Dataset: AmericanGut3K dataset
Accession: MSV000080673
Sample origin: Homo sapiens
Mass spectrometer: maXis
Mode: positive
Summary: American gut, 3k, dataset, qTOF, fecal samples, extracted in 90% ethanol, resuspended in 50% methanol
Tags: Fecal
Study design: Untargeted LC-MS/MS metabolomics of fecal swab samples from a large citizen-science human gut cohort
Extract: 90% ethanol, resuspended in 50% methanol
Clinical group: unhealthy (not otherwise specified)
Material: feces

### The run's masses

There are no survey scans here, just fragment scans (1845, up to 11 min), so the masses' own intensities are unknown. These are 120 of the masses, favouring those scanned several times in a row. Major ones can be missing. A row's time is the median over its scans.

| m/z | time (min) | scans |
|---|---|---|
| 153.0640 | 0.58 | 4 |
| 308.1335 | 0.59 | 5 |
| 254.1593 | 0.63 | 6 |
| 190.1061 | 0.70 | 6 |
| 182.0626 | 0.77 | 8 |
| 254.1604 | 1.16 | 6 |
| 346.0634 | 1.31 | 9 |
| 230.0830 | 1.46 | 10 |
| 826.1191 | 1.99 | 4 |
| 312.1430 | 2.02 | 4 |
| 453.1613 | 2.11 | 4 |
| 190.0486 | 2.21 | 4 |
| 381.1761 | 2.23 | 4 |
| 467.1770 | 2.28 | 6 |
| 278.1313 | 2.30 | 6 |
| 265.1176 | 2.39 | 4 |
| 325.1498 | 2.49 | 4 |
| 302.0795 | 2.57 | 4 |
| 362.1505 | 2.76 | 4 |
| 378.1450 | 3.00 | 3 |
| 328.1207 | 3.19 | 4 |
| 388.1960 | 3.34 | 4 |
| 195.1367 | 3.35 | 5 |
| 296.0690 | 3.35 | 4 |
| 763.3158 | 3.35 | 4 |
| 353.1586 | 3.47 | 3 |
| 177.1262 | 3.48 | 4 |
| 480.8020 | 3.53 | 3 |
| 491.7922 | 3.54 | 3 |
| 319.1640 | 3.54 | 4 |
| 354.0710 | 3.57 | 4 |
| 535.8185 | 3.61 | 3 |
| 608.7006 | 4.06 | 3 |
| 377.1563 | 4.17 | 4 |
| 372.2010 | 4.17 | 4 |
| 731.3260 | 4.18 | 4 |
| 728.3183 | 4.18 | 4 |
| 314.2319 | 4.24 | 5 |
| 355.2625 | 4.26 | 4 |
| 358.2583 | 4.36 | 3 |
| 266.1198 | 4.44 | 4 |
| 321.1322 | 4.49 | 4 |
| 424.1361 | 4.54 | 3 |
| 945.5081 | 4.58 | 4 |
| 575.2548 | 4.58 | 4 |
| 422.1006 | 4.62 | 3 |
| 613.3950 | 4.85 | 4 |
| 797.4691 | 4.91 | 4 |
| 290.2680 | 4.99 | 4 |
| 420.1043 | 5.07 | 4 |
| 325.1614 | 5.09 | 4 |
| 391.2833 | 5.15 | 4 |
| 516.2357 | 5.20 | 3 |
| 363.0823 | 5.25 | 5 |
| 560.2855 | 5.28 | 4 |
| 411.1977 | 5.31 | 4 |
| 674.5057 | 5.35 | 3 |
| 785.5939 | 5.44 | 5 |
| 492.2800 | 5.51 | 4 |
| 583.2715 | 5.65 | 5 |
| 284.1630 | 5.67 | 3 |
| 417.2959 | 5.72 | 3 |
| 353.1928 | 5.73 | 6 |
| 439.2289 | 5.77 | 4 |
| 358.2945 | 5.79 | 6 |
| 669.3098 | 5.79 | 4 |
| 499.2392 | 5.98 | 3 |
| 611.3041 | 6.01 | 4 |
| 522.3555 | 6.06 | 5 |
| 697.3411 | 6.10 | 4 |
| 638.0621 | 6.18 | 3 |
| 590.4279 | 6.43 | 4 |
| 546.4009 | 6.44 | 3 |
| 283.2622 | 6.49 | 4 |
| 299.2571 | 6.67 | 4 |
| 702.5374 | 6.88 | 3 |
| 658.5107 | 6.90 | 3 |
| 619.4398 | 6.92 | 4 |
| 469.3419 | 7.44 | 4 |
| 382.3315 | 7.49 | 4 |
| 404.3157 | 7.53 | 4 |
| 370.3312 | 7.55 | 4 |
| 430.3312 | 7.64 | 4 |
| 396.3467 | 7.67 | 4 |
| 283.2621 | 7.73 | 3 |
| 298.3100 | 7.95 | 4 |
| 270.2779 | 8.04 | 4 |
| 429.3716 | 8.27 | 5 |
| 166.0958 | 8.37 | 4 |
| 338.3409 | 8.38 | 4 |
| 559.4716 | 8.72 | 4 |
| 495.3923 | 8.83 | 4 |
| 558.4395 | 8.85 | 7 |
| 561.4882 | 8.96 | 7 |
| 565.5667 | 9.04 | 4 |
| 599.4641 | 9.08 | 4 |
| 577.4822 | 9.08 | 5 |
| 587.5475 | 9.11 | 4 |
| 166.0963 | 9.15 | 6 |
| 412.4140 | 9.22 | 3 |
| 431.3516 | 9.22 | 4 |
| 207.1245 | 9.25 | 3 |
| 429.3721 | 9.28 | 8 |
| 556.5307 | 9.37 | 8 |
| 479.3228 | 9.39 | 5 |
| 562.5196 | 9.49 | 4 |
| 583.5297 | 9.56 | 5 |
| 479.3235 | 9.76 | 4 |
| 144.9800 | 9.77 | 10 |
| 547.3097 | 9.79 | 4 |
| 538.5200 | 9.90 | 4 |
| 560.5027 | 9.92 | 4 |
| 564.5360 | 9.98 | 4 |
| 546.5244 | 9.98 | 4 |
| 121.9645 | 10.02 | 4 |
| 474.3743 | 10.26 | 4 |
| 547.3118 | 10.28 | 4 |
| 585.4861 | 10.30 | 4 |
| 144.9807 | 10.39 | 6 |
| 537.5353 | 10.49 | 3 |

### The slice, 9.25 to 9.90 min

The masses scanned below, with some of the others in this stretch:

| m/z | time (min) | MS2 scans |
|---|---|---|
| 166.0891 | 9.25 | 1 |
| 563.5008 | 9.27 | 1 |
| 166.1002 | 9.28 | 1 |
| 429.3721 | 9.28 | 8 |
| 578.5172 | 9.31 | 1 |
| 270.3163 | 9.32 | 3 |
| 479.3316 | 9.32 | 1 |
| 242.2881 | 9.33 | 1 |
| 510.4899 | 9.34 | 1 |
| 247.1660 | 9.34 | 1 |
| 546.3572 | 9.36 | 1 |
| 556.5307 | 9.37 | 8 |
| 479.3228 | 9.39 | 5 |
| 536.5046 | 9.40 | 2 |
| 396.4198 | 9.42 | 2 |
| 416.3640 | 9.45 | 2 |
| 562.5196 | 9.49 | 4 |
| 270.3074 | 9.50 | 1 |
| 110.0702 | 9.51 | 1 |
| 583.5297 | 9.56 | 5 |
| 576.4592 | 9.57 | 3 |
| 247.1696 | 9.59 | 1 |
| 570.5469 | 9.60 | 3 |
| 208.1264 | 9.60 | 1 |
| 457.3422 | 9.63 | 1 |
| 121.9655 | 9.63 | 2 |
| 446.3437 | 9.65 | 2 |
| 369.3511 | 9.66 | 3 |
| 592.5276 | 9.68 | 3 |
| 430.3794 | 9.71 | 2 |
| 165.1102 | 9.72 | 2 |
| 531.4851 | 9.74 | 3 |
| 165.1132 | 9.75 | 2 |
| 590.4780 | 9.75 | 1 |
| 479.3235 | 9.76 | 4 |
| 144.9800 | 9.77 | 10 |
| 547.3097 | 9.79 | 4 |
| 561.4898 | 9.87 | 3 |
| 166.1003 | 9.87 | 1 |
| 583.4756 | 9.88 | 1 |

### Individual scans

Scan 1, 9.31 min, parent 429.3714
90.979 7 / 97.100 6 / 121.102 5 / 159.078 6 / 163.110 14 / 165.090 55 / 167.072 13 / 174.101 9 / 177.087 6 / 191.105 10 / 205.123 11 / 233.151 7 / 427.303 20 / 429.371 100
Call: The ion is C29H49O2+.
Annotated peaks: 97.100 C7H13+ | 121.102 C9H13+ | 159.078 C11H11O+ | 163.110 C11H15O+ | 165.090 C10H13O2+ | 191.105 C12H15O2+ | 233.151 C15H21O2+ | 429.371 C29H49O2+ precursor

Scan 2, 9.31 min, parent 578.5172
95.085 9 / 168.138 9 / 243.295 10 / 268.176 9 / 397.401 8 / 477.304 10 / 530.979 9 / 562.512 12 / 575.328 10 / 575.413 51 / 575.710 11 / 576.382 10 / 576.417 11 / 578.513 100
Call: Best ion formula, uncertain: C36H68NO4+. A better scan would help confirm this.

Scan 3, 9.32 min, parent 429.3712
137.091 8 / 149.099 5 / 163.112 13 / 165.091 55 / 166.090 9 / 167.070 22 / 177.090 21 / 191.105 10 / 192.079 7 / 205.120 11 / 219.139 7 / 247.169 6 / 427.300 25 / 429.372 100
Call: The ion is C29H49O2+.
Annotated peaks: 165.091 C10H13O2+ | 177.090 C11H13O2+ | 191.105 C12H15O2+ | 205.120 C13H17O2+ | 247.169 C16H23O2+ | 429.372 C29H49O2+ precursor

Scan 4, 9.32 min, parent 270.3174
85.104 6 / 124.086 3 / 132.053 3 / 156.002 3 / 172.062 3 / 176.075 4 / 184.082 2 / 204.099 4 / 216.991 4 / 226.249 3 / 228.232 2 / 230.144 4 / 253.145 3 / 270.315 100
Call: The ion is C18H40N+. A better scan would help confirm this.

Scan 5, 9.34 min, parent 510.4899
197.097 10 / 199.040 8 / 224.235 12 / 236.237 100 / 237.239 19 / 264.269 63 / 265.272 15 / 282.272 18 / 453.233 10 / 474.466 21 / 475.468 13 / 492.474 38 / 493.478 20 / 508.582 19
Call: A weak lead: Cer 32:1;O2, C32H63NO3, [M+H]+.
Annotated peaks: 224.235 C15H30N+ | 236.237 C16H30N+ | 264.269 C18H34N+ | 474.466 C32H60NO+ (loss of 2 H2O) | 492.474 C32H62NO2+ (loss of H2O)

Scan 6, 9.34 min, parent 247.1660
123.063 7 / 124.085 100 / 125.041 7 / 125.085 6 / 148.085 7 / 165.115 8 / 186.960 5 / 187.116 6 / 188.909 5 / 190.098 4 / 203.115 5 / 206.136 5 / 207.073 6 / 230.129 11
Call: The ion is C12H19N6+. A better scan would help confirm this.
Annotated peaks: 124.085 C6H10N3+ | 148.085 C8H10N3+ (loss of C4H9N3) | 206.136 C10H16N5+ (loss of C2H3N)

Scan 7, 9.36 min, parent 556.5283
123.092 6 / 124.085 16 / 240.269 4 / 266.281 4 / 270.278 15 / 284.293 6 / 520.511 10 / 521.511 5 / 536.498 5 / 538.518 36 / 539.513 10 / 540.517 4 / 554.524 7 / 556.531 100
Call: Ion C34H70NO4+, likely [M+H]+ of C34H69NO4; structure open. Class: Sphingolipids.
Annotated peaks: 240.269 C16H34N+ | 266.281 C18H36N+ | 270.278 C17H36NO+ | 284.293 C18H38NO+ | 538.518 C34H68NO3+ (loss of H2O) | 556.531 C34H70NO4+ precursor

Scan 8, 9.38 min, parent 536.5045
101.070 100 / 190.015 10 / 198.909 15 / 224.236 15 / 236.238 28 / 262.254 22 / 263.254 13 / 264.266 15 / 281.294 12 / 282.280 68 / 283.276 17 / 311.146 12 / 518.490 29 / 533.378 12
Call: The ion is C34H66NO3+. A better scan would help confirm this. Much of the strong signal is not assigned to this ion.

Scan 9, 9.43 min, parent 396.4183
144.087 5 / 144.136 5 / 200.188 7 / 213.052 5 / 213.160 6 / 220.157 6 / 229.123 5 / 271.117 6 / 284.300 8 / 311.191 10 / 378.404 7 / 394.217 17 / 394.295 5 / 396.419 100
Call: The ion is C26H54NO+. A better scan would help confirm this.

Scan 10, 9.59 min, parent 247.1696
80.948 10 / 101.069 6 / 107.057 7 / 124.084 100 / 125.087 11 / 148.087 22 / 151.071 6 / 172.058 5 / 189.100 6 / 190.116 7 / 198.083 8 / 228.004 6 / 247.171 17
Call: Best ion formula, uncertain: C16H23O2+. A better scan would help confirm this. Much of the strong signal is not assigned to this ion.

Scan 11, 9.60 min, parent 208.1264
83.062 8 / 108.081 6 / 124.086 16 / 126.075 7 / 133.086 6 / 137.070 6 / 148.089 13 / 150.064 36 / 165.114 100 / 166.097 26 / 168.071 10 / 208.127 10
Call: Best ion formula, uncertain: C10H15N4O+. What was isolated is the M+1 isotope of that ion.

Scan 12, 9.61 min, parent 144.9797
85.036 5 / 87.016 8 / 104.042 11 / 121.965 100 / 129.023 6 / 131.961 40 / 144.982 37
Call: The ion is C2H7ClO3P+. A better scan would help confirm this. Much of the strong signal is not assigned to this ion.

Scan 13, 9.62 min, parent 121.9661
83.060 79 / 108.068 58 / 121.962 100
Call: Reads as inorganic or metal-containing ion. A better scan would help confirm this.

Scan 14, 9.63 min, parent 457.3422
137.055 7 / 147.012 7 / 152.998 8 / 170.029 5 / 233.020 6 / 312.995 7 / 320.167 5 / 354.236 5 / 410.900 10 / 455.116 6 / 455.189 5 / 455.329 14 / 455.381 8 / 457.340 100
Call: Best ion formula, uncertain: C28H45N2O3+. A better scan would help confirm this.

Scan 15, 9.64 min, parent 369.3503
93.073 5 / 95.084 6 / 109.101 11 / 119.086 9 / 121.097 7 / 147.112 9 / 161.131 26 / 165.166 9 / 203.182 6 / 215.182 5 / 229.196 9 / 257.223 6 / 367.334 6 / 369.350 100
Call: The ion is C27H45+.

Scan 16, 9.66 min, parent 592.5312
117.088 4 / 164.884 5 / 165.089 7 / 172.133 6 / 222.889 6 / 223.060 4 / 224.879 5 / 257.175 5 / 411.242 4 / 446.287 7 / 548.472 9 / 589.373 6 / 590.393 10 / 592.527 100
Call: Best ion formula, uncertain: C37H70NO4+. A better scan would help confirm this.

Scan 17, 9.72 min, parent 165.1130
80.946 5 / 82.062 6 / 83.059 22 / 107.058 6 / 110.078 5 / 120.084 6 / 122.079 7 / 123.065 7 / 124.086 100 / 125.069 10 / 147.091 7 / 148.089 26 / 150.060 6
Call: The ion is C8H13N4+. A better scan would help confirm this.
Annotated peaks: 83.059 C4H7N2+ (loss of C4H6N2) | 123.065 C5H7N4+ (loss of C3H6) | 124.086 C6H10N3+ (loss of C2H3N)

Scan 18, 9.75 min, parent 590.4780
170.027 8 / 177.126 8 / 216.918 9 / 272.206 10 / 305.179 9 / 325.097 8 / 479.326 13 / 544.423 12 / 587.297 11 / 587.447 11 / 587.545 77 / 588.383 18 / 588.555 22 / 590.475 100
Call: Best ion formula, uncertain: C36H64NO5+. A better scan would help confirm this. Much of the strong signal is not assigned to this ion.

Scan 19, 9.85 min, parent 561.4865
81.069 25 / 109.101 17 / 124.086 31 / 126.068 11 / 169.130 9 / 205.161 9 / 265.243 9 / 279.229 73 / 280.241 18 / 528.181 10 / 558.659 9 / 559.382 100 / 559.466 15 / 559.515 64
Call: Best ion formula, uncertain: C36H65O4+. A better scan would help confirm this.

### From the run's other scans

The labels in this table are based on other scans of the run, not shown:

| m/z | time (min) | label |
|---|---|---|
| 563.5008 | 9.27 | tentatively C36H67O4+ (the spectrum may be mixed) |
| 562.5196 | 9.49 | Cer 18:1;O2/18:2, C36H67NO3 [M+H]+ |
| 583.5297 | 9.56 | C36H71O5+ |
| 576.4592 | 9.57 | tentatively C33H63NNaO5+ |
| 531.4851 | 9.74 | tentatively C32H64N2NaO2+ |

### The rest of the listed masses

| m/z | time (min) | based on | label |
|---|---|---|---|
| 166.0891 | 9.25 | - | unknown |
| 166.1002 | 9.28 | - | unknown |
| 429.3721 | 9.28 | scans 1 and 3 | C29H49O2+ |
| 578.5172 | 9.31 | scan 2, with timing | tentatively C36H68NO4+, though it may just be [M+Na]+ of the molecule that gives 556.5307 (C34H69NO4) |
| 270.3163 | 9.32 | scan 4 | probably C18H40N+ |
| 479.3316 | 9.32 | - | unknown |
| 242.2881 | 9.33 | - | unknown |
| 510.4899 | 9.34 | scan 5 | tentatively Cer 32:1;O2, C32H63NO3 [M+H]+ |
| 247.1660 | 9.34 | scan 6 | probably C12H19N6+ |
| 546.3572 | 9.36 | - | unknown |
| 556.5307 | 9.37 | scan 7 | probably C34H69NO4 [M+H]+ |
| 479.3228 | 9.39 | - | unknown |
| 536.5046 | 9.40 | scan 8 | probably C34H66NO3+ (the spectrum may be mixed) |
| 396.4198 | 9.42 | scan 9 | probably C26H54NO+ |
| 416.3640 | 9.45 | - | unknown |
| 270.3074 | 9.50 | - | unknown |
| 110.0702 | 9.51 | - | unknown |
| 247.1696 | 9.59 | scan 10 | tentatively C16H23O2+ (the spectrum may be mixed) |
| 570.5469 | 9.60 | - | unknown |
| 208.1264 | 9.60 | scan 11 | perhaps an isotope peak of C10H15N4O+ |
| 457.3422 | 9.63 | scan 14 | tentatively C28H45N2O3+ |
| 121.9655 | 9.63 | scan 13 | probably an inorganic or metal-containing ion |
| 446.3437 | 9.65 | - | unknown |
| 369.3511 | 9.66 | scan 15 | probably C27H45+ |
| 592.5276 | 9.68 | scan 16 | tentatively C37H70NO4+ |
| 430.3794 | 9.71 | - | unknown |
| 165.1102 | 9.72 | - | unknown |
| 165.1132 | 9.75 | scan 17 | probably C8H13N4+ |
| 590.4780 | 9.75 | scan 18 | tentatively C36H64NO5+ (the spectrum may be mixed) |
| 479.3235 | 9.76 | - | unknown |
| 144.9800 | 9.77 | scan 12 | probably C2H7ClO3P+ (the spectrum may be mixed) |
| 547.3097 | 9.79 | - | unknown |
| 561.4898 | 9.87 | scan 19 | tentatively C36H65O4+ |
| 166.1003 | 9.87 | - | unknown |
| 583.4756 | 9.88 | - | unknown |